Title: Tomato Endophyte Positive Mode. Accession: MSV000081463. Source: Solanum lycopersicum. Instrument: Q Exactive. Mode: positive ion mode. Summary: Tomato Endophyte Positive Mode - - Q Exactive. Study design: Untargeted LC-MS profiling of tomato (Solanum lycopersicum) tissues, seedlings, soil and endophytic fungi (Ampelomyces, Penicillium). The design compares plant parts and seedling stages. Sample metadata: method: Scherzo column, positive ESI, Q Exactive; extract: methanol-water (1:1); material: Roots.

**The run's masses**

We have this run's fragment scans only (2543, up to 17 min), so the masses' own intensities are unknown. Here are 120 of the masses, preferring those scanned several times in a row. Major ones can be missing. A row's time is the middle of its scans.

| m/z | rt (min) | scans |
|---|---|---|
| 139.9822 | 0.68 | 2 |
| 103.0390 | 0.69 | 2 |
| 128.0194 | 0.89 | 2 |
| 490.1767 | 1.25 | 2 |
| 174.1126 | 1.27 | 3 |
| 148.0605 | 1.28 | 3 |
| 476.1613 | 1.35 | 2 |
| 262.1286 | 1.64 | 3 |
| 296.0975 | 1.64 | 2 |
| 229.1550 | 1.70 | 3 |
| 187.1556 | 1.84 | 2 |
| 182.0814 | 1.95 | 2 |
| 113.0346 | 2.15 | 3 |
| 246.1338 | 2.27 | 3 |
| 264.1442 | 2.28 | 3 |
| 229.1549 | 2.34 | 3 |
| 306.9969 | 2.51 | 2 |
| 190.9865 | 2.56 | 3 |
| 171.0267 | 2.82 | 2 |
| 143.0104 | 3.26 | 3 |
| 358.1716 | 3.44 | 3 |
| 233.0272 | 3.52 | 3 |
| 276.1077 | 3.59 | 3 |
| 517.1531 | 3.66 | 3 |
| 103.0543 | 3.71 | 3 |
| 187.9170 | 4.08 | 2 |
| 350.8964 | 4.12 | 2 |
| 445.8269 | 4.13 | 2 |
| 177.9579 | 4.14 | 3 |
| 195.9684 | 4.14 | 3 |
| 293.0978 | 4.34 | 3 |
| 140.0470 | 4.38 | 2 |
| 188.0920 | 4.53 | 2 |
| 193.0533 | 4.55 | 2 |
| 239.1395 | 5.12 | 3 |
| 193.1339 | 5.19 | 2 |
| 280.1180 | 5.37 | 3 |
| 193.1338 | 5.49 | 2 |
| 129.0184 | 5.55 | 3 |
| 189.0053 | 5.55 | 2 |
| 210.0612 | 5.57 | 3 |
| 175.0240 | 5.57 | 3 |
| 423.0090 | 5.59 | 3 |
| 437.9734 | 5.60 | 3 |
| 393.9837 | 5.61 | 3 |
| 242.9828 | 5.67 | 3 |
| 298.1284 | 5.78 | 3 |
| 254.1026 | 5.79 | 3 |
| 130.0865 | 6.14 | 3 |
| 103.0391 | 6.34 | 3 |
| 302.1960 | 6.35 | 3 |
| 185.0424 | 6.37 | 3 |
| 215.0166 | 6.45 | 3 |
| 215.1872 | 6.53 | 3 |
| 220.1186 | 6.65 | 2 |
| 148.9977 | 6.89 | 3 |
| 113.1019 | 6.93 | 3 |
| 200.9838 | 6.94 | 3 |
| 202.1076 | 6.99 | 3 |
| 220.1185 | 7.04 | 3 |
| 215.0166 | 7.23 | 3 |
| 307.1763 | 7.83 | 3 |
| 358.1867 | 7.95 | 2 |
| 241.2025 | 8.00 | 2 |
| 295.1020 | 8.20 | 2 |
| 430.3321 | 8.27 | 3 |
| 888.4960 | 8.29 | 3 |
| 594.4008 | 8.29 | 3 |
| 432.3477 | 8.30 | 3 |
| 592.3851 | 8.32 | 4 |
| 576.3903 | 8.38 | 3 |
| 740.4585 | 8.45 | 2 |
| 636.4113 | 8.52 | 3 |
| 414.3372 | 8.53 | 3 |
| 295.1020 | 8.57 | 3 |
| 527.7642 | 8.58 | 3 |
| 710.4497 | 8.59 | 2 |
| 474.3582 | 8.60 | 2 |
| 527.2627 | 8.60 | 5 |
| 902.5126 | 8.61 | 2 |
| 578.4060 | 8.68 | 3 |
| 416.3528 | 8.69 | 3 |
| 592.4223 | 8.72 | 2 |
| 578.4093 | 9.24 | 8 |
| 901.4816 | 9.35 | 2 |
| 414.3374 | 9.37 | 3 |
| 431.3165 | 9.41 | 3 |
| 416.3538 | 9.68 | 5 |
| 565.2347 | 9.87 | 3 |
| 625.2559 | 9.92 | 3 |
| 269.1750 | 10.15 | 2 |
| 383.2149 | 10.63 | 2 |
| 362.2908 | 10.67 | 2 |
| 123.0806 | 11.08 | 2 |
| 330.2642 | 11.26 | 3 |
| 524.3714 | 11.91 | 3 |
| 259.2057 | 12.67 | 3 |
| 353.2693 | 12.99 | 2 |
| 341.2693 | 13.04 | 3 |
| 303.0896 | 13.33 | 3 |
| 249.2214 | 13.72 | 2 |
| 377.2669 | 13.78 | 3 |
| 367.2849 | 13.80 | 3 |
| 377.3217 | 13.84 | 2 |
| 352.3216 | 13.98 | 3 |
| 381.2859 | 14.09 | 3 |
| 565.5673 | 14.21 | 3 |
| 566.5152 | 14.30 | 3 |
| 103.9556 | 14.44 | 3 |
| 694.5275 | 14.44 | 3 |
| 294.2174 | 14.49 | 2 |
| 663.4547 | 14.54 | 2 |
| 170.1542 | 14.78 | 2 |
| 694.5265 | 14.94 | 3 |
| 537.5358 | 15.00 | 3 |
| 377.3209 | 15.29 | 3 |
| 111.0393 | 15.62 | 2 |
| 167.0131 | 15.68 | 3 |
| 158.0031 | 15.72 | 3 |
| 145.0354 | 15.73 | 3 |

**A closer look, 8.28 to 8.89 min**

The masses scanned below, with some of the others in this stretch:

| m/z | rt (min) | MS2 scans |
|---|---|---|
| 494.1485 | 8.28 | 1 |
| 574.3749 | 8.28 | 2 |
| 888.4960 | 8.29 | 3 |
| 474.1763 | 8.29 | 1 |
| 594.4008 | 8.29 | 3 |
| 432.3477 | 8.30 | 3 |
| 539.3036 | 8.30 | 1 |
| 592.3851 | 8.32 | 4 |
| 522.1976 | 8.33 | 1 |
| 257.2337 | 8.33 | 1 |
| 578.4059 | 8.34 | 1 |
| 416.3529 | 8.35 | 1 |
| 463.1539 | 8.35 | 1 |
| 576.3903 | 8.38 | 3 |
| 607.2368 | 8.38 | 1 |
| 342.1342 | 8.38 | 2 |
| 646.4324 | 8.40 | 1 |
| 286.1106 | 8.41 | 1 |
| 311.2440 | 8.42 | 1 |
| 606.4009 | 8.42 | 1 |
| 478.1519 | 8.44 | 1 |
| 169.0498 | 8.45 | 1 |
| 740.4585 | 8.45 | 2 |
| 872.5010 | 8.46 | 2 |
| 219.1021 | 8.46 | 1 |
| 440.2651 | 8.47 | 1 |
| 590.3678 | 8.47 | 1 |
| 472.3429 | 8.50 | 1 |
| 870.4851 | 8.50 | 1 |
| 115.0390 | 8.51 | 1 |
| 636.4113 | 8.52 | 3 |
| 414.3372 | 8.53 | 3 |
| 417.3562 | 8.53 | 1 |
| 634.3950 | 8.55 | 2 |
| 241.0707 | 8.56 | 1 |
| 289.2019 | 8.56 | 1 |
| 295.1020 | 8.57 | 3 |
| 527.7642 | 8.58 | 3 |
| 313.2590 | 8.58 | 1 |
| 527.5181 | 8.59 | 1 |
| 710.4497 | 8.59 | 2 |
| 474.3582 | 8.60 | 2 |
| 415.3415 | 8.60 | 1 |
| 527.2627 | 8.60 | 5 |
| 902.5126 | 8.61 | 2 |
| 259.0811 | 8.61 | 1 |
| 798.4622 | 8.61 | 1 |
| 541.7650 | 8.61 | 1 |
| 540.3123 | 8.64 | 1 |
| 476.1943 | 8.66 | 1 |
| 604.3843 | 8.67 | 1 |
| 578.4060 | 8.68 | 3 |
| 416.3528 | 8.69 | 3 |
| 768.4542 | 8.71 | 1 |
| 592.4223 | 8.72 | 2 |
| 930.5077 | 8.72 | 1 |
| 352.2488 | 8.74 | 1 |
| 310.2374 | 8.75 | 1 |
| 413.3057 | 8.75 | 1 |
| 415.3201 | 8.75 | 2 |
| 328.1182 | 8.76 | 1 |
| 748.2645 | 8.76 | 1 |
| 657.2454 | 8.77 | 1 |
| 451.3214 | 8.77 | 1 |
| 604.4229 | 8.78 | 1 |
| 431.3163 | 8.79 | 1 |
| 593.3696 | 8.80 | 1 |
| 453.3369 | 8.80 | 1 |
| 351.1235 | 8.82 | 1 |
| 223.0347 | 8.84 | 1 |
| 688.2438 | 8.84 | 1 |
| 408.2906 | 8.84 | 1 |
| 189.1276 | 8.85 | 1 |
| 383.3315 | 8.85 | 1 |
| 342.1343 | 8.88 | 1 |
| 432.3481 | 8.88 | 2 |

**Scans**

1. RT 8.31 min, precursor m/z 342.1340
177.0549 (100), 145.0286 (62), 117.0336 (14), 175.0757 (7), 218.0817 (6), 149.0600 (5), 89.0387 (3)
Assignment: The ion is C19H20NO5+. Confidence 1.00.
Peak formulas, by exact mass:
- 218.0817 C12H12NO3+
- 177.0549 C10H9O3+
- 175.0757 C11H11O2+
- 149.0600 C9H9O2+
- 145.0286 C9H5O2+
- 117.0336 C8H5O+

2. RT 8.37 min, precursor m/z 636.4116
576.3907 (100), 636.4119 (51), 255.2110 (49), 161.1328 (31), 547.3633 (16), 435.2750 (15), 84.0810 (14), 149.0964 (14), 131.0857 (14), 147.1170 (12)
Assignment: The ion is C35H58NO9+. Confidence 0.98. Class: Steroids and steroid derivatives.
Peak formulas, by exact mass:
- 636.4119 C35H58NO9+ precursor
- 576.3907 C33H54NO7+
- 547.3633 C32H51O7+
- 435.2750 C25H39O6+
- 255.2110 C19H27+
- 161.1328 C12H17+
- 149.0964 C10H13O+
- 147.1170 C11H15+
- 131.0857 C10H11+
- 84.0810 C5H10N+

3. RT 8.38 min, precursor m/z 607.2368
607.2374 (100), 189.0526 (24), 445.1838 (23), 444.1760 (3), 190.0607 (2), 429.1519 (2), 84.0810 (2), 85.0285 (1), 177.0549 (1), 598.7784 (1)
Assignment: C28H40NaO13+; most likely C28H40O13 as [M+Na]+. No structure assigned. Confidence 0.97.
Chance of each structure for C28H40O13 [M+Na]+:
- 0.45 COc1cc(CC(CO)C(CO)Cc2cc(OC)c(OC3OC(CO)C(O)C(O)C3O)c(OC)c2)cc(OC)c1O
- 0.04 COCC(Cc1cc(OC)c(O)c(OC)c1)C(COC1OC(CO)C(O)C(O)C1O)Cc1cc(O)c(O)c(OC)c1
- 0.03 COc1cc(CC(CO)C(COC2OC(CO)C(O)C(O)C2O)Cc2cc(OC)c(O)c(OC)c2)cc(OC)c1O
- 0.48 other
Peak formulas, by exact mass:
- 607.2374 C28H40NaO13+ precursor
- 445.1838 C22H30NaO8+
- 444.1760 C22H29NaO8+•
- 429.1519 C21H26NaO8+
- 190.0607 C9H11NaO3+•
- 189.0526 C9H10NaO3+
- 85.0285 C4H5O2+

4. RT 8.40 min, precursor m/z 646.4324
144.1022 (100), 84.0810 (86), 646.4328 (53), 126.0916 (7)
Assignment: Ion formula probably C37H60NO8+. This ion alone may not settle the call. Confidence 0.66.
Peak formulas, by exact mass:
- 646.4328 C37H60NO8+ precursor
- 144.1022 C7H14NO2+
- 126.0916 C7H12NO+
- 84.0810 C5H10N+

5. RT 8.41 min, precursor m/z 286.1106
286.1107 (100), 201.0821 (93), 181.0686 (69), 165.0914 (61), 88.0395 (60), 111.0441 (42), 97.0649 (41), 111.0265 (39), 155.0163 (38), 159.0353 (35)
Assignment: C13H20NO4S+; most likely C13H19NO4S as [M+H]+. No structure assigned. Confidence 0.72. Class: Carboxylic acids and derivatives.
Peak formulas, by exact mass:
- 286.1107 C13H20NO4S+ precursor
- 181.0686 C10H13OS+
- 165.0914 C10H13O2+
- 155.0163 C7H7O2S+
- 111.0441 C6H7O2+
- 111.0265 C6H7S+
- 97.0649 C6H9O+
- 88.0395 C3H6NO2+

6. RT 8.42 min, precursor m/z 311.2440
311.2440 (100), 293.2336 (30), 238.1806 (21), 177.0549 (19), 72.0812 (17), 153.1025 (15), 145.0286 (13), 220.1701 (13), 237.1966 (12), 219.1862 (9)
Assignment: C16H31N4O2+; most likely C16H30N4O2 as [M+H]+. No structure assigned. A better scan would help confirm this. Confidence 0.72.
Peak formulas, by exact mass:
- 311.2440 C16H31N4O2+ precursor
- 293.2336 C16H29N4O+
- 238.1806 C14H24NO2+
- 237.1966 C14H25N2O+
- 220.1701 C14H22NO+
- 219.1862 C14H23N2+
- 153.1025 C8H13N2O+
- 145.0286 C9H5O2+
- 72.0812 C4H10N+

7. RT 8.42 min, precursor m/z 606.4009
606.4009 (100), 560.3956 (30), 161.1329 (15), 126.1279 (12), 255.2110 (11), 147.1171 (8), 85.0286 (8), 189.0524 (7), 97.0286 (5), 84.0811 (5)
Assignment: The ion is C34H56NO8+. Confidence 0.93. Class: Steroids and steroid derivatives.
Peak formulas, by exact mass:
- 606.4009 C34H56NO8+ precursor
- 560.3956 C33H54NO6+
- 255.2110 C19H27+
- 161.1329 C12H17+
- 147.1171 C11H15+
- 126.1279 C8H16N+
- 97.0286 C5H5O2+
- 85.0286 C4H5O2+
- 84.0811 C5H10N+

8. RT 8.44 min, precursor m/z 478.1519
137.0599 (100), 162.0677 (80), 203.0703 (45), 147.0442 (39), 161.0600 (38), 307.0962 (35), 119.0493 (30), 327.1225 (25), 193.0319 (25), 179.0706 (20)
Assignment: Reads as calcium adduct ion (CaC17H32N3O8S+). Confidence 0.52.

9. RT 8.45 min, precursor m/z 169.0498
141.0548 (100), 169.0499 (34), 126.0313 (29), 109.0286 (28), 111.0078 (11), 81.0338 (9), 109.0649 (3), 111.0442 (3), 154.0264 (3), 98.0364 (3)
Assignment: C8H9O4+; most likely C8H8O4 as [M+H]+. No structure assigned. Confidence 0.84.
Peak formulas, by exact mass:
- 169.0499 C8H9O4+ precursor
- 141.0548 C7H9O3+
- 126.0313 C6H6O3+•
- 111.0078 C5H3O3+
- 109.0286 C6H5O2+
- 81.0338 C5H5O+

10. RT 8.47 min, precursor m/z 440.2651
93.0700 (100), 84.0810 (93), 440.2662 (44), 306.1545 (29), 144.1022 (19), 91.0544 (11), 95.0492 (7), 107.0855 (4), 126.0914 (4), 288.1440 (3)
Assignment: Ion formula probably C23H38NO7+. Confidence 0.60.
Peak formulas, by exact mass:
- 440.2662 C23H38NO7+ precursor
- 306.1545 C13H24NO7+
- 144.1022 C7H14NO2+
- 95.0492 C6H7O+
- 93.0700 C7H9+
- 91.0544 C7H7+
- 84.0810 C5H10N+

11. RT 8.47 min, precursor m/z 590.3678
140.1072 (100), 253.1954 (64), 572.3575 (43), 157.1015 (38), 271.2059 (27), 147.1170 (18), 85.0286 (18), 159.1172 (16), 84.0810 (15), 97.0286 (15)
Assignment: C33H52NO8+; most likely C33H51NO8 as [M+H]+. No structure assigned. Confidence 0.98. Class: Steroids and steroid derivatives.
Peak formulas, by exact mass:
- 572.3575 C33H50NO7+
- 271.2059 C19H27O+
- 253.1954 C19H25+
- 159.1172 C12H15+
- 157.1015 C12H13+
- 147.1170 C11H15+
- 140.1072 C8H14NO+
- 97.0286 C5H5O2+
- 85.0286 C4H5O2+
- 84.0810 C5H10N+

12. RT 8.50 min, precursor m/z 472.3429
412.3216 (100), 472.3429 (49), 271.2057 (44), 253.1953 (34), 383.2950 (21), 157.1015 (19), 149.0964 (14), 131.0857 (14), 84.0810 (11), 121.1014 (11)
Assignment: The ion is C29H46NO4+. Confidence 1.00. Class: Steroids and steroid derivatives.
Peak formulas, by exact mass:
- 472.3429 C29H46NO4+ precursor
- 412.3216 C27H42NO2+
- 383.2950 C26H39O2+
- 271.2057 C19H27O+
- 253.1953 C19H25+
- 157.1015 C12H13+
- 149.0964 C10H13O+
- 131.0857 C10H11+
- 121.1014 C9H13+
- 84.0810 C5H10N+

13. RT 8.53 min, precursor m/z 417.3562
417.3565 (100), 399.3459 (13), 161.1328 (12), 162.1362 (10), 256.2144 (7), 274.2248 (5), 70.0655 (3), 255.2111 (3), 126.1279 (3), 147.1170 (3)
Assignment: The ion is C27H46NO2+. What was isolated is the M+1 isotope of that ion. Confidence 0.98.

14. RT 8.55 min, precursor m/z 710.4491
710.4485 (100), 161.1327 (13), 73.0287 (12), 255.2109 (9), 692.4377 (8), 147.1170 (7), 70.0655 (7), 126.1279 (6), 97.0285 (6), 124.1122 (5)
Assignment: [M+H]+ of C38H63NO11; a weak lead is CC1CCC2(NC1)OC1CC3C4CCC5CC(OC6OC(CO)C(OC7OCC(O)C(O)C7O)C(O)C6O)CCC5(C)C4CCC3(C)C1C2C or something close to it. Confidence 0.51. Class: Steroids and steroid derivatives.
Chance of each structure for C38H63NO11 [M+H]+:
- 0.33 CC1CCC2(NC1)OC1CC3C4CCC5CC(OC6OC(CO)C(OC7OCC(O)C(O)C7O)C(O)C6O)CCC5(C)C4CCC3(C)C1C2C
- 0.04 CC1CCC2(NC1)OC1CC3C4CCC5CC(OC6OC(CO)C(O)C(OC7OCC(O)C(O)C7O)C6O)CCC5(C)C4CCC3(C)C1C2C
- 0.03 CC1CCC2(NC1)OC1CC3C4CCC5CC(OC6OC(COC7OCC(O)C(O)C7O)C(O)C(O)C6O)CCC5(C)C4CCC3(C)C1C2C
- 0.60 other
Peak formulas, by exact mass:
- 710.4485 C38H64NO11+ precursor
- 692.4377 C38H62NO10+
- 255.2109 C19H27+
- 161.1327 C12H17+
- 147.1170 C11H15+
- 126.1279 C8H16N+
- 124.1122 C8H14N+
- 97.0285 C5H5O2+
- 73.0287 C3H5O2+
- 70.0655 C4H8N+

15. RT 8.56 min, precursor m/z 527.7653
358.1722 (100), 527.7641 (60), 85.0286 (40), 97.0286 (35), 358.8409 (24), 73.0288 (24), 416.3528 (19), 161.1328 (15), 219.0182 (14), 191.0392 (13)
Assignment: Small ions: 161.1328 C12H17+, 97.0286 C5H5O2+, 85.0286 C4H5O2+, 73.0288 C3H5O2+. Formula: undetermined. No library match.

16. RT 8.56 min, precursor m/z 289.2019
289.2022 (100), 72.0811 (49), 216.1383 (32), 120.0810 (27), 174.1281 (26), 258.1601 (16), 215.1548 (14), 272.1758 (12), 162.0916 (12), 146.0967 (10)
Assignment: C16H25N4O+ fits the precursor's mass; [M+H]+ of C16H24N4O. Structure not assigned.
Peak formulas, by exact mass:
- 289.2022 C16H25N4O+ precursor
- 272.1758 C16H22N3O+
- 258.1601 C15H20N3O+
- 216.1383 C14H18NO+
- 215.1548 C14H19N2+
- 174.1281 C12H16N+
- 162.0916 C10H12NO+
- 146.0967 C10H12N+
- 120.0810 C8H10N+
- 72.0811 C4H10N+

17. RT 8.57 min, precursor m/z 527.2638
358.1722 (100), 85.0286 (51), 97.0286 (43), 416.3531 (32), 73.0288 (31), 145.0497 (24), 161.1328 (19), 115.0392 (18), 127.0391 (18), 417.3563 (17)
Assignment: Small ions: 161.1328 C12H17+, 127.0391 C6H7O3+, 115.0392 C5H7O3+, 97.0286 C5H5O2+, 85.0286 C4H5O2+, 73.0288 C3H5O2+. Formula: undetermined. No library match.

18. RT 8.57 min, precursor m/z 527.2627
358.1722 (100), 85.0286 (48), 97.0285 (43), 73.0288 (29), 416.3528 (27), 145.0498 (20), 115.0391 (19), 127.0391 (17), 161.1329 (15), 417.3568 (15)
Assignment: Small ions: 161.1329 C12H17+, 127.0391 C6H7O3+, 115.0391 C5H7O3+, 97.0285 C5H5O2+, 85.0286 C4H5O2+, 73.0288 C3H5O2+. Formula: undetermined. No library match.

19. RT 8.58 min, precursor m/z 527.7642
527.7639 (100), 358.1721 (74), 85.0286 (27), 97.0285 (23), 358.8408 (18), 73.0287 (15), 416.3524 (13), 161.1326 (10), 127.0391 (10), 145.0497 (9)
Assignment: Small ions: 161.1326 C12H17+, 127.0391 C6H7O3+, 97.0285 C5H5O2+, 85.0286 C4H5O2+, 73.0287 C3H5O2+. Formula: undetermined. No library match.

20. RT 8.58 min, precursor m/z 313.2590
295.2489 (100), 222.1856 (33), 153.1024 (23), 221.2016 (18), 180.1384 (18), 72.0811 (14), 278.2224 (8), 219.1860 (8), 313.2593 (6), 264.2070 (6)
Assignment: Losses from the precursor: H2O to 295.2489. Formula candidates: C16H33N4O2+, score 0.78. If right, neutral C16H32N4O2, [M+H]+. If C16H33N4O2+: fragments: 295.2489 C16H31N4O+, 278.2224 C16H28N3O+, 264.2070 C15H26N3O+, 222.1856 C14H24NO+, 221.2016 C14H25N2+, 219.1860 C14H23N2+, 180.1384 C11H18NO+, 153.1024 C8H13N2O+, 72.0811 C4H10N+. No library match.

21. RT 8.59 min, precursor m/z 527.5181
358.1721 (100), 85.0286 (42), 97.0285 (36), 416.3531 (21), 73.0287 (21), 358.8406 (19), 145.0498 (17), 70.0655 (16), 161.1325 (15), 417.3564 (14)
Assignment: Small ions: 161.1325 C12H17+, 97.0285 C5H5O2+, 85.0286 C4H5O2+, 73.0287 C3H5O2+, 70.0655 C4H8N+. Possible markers: 70.0655 (proline immonium). Formula: undetermined. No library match.

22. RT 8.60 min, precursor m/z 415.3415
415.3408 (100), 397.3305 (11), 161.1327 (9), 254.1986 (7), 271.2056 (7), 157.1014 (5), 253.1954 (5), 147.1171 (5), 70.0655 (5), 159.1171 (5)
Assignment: Ion formula probably C27H44NO2+. What was isolated is the M+1 isotope of that ion. Confidence 0.84.

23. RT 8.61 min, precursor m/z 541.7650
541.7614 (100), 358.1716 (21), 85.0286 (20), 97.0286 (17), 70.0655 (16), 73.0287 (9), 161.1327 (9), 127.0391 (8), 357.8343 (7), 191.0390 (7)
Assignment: Small ions: 161.1327 C12H17+, 127.0391 C6H7O3+, 97.0286 C5H5O2+, 85.0286 C4H5O2+, 73.0287 C3H5O2+, 70.0655 C4H8N+. Possible markers: 70.0655 (proline immonium). Formula: undetermined. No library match.

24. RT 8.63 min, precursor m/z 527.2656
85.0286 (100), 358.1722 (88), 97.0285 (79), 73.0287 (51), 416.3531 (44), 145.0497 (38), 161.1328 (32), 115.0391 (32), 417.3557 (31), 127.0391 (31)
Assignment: Small ions: 161.1328 C12H17+, 127.0391 C6H7O3+, 115.0391 C5H7O3+, 97.0285 C5H5O2+, 85.0286 C4H5O2+, 73.0287 C3H5O2+. Formula: undetermined. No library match.

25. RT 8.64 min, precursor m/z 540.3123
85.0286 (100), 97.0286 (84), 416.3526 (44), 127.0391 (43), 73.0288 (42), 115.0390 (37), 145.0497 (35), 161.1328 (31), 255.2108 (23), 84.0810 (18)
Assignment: Small ions: 161.1328 C12H17+, 127.0391 C6H7O3+, 115.0390 C5H7O3+, 97.0286 C5H5O2+, 85.0286 C4H5O2+, 84.0810 C5H10N+, 73.0288 C3H5O2+. Possible markers: 84.0810 (lysine or pipecolate immonium). Formula: undetermined. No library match.

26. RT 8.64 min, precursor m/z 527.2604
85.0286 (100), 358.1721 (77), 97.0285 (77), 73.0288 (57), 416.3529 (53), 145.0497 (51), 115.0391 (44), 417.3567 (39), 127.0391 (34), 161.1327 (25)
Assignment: Small ions: 161.1327 C12H17+, 127.0391 C6H7O3+, 115.0391 C5H7O3+, 97.0285 C5H5O2+, 85.0286 C4H5O2+, 73.0288 C3H5O2+. Formula candidates: C25H39N2O10+, score 0.30. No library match.

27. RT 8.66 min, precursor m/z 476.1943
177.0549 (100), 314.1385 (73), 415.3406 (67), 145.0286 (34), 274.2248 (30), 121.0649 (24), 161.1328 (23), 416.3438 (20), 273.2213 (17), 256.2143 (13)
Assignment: Small ions: 161.1328 C12H17+, 121.0649 C8H9O+. Formula: undetermined. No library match.

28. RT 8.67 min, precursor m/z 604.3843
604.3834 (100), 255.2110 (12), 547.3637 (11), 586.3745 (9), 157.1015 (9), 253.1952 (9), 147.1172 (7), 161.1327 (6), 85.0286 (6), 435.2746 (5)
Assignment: C34H54NO8+; most likely C34H53NO8 as [M+H]+. No structure assigned. Confidence 0.75. Class: Steroids and steroid derivatives.
Peak formulas, by exact mass:
- 604.3834 C34H54NO8+ precursor
- 586.3745 C34H52NO7+
- 547.3637 C32H51O7+
- 435.2746 C25H39O6+
- 255.2110 C19H27+
- 253.1952 C19H25+
- 161.1327 C12H17+
- 157.1015 C12H13+
- 147.1172 C11H15+
- 85.0286 C4H5O2+

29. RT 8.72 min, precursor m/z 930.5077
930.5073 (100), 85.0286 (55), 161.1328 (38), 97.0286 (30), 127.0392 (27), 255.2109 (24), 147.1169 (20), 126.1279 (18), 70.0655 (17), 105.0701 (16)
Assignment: Ion formula probably C46H76NO18+. Confidence 0.51.
Peak formulas, by exact mass:
- 930.5073 C46H76NO18+ precursor
- 255.2109 C19H27+
- 161.1328 C12H17+
- 147.1169 C11H15+
- 127.0392 C6H7O3+
- 126.1279 C8H16N+
- 105.0701 C8H9+
- 97.0286 C5H5O2+
- 85.0286 C4H5O2+
- 70.0655 C4H8N+

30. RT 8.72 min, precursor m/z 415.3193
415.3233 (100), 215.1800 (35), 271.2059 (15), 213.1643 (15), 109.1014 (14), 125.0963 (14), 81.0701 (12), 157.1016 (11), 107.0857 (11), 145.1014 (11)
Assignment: Level 3: related to the [M+H]+ ion of Solasodine, CC1CCC2(NC1)OC1CC3C4CC=C5CC(O)CCC5(C)C4CCC3(C)C1C2C, with +O -HN (+0.9840 Da). Formula C27H42O3, [M+H]+. The scaffold is a hypothesis.
Peak formulas, by exact mass:
- 415.3233 C27H43O3+ precursor
- 271.2059 C19H27O+
- 213.1643 C16H21+
- 157.1016 C12H13+
- 145.1014 C11H13+
- 125.0963 C8H13O+
- 109.1014 C8H13+
- 107.0857 C8H11+
- 81.0701 C6H9+

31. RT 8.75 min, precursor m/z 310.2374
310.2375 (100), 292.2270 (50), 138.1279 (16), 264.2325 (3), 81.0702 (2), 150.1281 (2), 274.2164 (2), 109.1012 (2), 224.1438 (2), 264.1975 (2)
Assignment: The ion is C18H32NO3+. Confidence 0.99.
Peak formulas, by exact mass:
- 310.2375 C18H32NO3+ precursor
- 292.2270 C18H30NO2+
- 264.2325 C17H30NO+
- 150.1281 C10H16N+
- 138.1279 C9H16N+
- 81.0702 C6H9+

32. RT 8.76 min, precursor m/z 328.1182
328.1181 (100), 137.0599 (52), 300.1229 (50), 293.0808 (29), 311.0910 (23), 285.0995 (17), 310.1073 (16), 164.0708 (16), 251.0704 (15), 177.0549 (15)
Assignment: Ion formula probably C18H18NO5+. Confidence 0.82.
Peak formulas, by exact mass:
- 328.1181 C18H18NO5+ precursor
- 311.0910 C18H15O5+
- 310.1073 C18H16NO4+
- 300.1229 C17H18NO4+
- 293.0808 C18H13O4+
- 285.0995 C16H15NO4+•
- 251.0704 C16H11O3+
- 177.0549 C10H9O3+
- 164.0708 C9H10NO2+
- 137.0599 C8H9O2+

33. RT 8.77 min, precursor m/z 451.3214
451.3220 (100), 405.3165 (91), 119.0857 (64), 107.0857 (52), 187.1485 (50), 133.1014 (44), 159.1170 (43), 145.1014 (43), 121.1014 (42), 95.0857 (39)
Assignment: The ion is C30H43O3+. Confidence 1.00. Class: Prenol lipids.
Peak formulas, by exact mass:
- 451.3220 C30H43O3+ precursor
- 405.3165 C29H41O+
- 187.1485 C14H19+
- 159.1170 C12H15+
- 145.1014 C11H13+
- 133.1014 C10H13+
- 121.1014 C9H13+
- 119.0857 C9H11+
- 107.0857 C8H11+
- 95.0857 C7H11+

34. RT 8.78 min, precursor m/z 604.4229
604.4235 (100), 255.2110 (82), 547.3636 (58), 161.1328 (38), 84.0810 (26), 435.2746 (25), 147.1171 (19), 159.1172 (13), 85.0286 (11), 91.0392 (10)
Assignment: Small ions: 161.1328 C12H17+, 159.1172 C12H15+, 147.1171 C11H15+, 91.0392 C3H7O3+, 85.0286 C4H5O2+, 84.0810 C5H10N+. Possible markers: 84.0810 (lysine or pipecolate immonium). Formula candidates: C35H58NO7+, score 0.35. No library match.

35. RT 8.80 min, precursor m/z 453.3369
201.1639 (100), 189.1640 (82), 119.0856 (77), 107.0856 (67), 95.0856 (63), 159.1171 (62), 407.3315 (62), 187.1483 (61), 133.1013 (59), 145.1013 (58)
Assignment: The ion is C30H45O3+. Confidence 1.00. Class: Prenol lipids.
Peak formulas, by exact mass:
- 407.3315 C29H43O+
- 201.1639 C15H21+
- 189.1640 C14H21+
- 187.1483 C14H19+
- 159.1171 C12H15+
- 145.1013 C11H13+
- 133.1013 C10H13+
- 119.0856 C9H11+
- 107.0856 C8H11+
- 95.0856 C7H11+

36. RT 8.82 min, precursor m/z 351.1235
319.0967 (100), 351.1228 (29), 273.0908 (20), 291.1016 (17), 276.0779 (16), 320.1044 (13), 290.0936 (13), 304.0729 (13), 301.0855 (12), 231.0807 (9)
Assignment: The ion is C21H19O5+. Confidence 1.00.
Peak formulas, by exact mass:
- 351.1228 C21H19O5+ precursor
- 320.1044 C20H16O4+•
- 319.0967 C20H15O4+
- 304.0729 C19H12O4+•
- 301.0855 C20H13O3+
- 291.1016 C19H15O3+
- 290.0936 C19H14O3+•
- 276.0779 C18H12O3+•
- 273.0908 C19H13O2+
- 231.0807 C17H11O+

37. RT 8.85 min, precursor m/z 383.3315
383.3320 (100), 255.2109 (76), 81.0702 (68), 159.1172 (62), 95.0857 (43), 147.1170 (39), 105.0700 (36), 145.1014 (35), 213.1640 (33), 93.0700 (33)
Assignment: The ion is C27H43O+. Confidence 1.00.
Peak formulas, by exact mass:
- 383.3320 C27H43O+ precursor
- 255.2109 C19H27+
- 213.1640 C16H21+
- 159.1172 C12H15+
- 147.1170 C11H15+
- 145.1014 C11H13+
- 105.0700 C8H9+
- 95.0857 C7H11+
- 93.0700 C7H9+
- 81.0702 C6H9+

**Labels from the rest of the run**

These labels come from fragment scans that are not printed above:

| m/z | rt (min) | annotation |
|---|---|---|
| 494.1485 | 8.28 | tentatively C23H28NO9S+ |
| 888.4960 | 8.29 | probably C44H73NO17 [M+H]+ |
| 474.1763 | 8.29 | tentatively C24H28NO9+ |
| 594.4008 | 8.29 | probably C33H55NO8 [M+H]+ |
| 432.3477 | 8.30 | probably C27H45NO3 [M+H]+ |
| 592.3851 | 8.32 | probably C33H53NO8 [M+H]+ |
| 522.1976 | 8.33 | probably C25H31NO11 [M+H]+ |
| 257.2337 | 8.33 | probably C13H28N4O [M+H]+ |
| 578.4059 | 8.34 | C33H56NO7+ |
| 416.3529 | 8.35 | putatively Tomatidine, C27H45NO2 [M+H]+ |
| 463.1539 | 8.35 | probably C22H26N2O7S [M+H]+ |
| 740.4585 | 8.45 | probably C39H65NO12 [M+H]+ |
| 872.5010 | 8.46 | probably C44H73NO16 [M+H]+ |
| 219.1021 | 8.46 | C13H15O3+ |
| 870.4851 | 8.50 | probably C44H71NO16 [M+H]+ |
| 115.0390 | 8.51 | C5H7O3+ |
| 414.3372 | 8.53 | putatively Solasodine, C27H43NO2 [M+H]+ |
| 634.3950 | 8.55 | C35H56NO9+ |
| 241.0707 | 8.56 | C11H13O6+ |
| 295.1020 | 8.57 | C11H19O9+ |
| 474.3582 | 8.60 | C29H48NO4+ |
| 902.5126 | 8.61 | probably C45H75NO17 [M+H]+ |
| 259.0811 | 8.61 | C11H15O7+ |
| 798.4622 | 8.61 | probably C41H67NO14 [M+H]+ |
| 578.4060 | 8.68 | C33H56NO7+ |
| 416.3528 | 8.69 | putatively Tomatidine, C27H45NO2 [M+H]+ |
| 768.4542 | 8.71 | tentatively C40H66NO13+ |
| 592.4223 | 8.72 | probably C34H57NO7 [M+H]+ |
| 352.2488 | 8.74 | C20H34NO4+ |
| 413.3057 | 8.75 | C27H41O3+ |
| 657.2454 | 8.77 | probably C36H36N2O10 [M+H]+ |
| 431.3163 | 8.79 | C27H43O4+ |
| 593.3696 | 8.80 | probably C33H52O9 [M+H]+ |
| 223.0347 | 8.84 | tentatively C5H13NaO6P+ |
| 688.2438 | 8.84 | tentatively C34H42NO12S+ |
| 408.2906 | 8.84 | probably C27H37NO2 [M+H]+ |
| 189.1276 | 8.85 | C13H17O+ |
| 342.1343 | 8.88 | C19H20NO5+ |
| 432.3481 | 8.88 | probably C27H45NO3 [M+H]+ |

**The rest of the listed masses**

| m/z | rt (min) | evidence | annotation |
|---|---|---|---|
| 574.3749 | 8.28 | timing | probably [M+H-H2O]+ of the molecule that gives 592.3851 (C33H53NO8) |
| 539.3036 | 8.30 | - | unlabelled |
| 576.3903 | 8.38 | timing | probably [M+H-H2O]+ of the molecule that gives 594.4008 (C33H55NO8) |
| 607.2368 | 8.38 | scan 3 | probably C28H40O13 [M+Na]+ |
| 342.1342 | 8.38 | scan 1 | C19H20NO5+ |
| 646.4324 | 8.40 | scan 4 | tentatively C37H60NO8+ |
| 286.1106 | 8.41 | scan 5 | probably C13H19NO4S [M+H]+ |
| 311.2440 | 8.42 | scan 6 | probably C16H30N4O2 [M+H]+ |
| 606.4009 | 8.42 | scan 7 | C34H56NO8+ |
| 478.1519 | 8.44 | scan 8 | probably a calcium adduct ion |
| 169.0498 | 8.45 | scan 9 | probably C8H8O4 [M+H]+ |
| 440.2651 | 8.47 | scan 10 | tentatively C23H38NO7+ |
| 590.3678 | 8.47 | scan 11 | probably C33H51NO8 [M+H]+ |
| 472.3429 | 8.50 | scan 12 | C29H46NO4+ |
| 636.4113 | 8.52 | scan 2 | C35H58NO9+ |
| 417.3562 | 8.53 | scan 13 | perhaps an isotope peak of C27H46NO2+ |
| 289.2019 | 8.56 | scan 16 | probably C16H24N4O [M+H]+ |
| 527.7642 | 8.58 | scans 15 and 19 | unlabelled |
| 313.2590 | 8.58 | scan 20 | unlabelled |
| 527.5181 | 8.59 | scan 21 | unlabelled |
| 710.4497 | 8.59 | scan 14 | tentatively CC1CCC2(NC1)OC1CC3C4CCC5CC(OC6OC(CO)C(OC7OCC(O)C(O)C7O)C(O)C6O)CCC5(C)C4CCC3(C)C1C2C or an isomer, C38H63NO11 [M+H]+ |
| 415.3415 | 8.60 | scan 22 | perhaps an isotope peak of C27H44NO2+ |
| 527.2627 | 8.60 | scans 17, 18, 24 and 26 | unlabelled |
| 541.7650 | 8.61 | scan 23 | unlabelled |
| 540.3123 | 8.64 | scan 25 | unlabelled |
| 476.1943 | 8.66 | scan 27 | unlabelled |
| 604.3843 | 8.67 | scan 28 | probably C34H53NO8 [M+H]+ |
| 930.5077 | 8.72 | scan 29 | tentatively C46H76NO18+ |
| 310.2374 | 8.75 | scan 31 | C18H32NO3+ |
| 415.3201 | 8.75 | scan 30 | probably C27H42O3 [M+H]+ |
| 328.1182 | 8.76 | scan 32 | tentatively C18H18NO5+ |
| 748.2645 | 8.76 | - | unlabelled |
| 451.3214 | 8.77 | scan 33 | C30H43O3+ |
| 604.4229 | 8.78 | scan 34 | unlabelled |
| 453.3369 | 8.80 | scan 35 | C30H45O3+ |
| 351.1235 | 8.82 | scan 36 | C21H19O5+ |
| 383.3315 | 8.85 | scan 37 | C27H43O+ |

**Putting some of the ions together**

- At 8.29 min, 2 masses probably come from one molecule, C33H55NO8: 594.4008 [M+H]+ and 576.3903 [M+H-H2O]+.
- At 8.32 min, 2 masses probably come from one molecule, C33H53NO8: 592.3851 [M+H]+ and 574.3749 [M+H-H2O]+.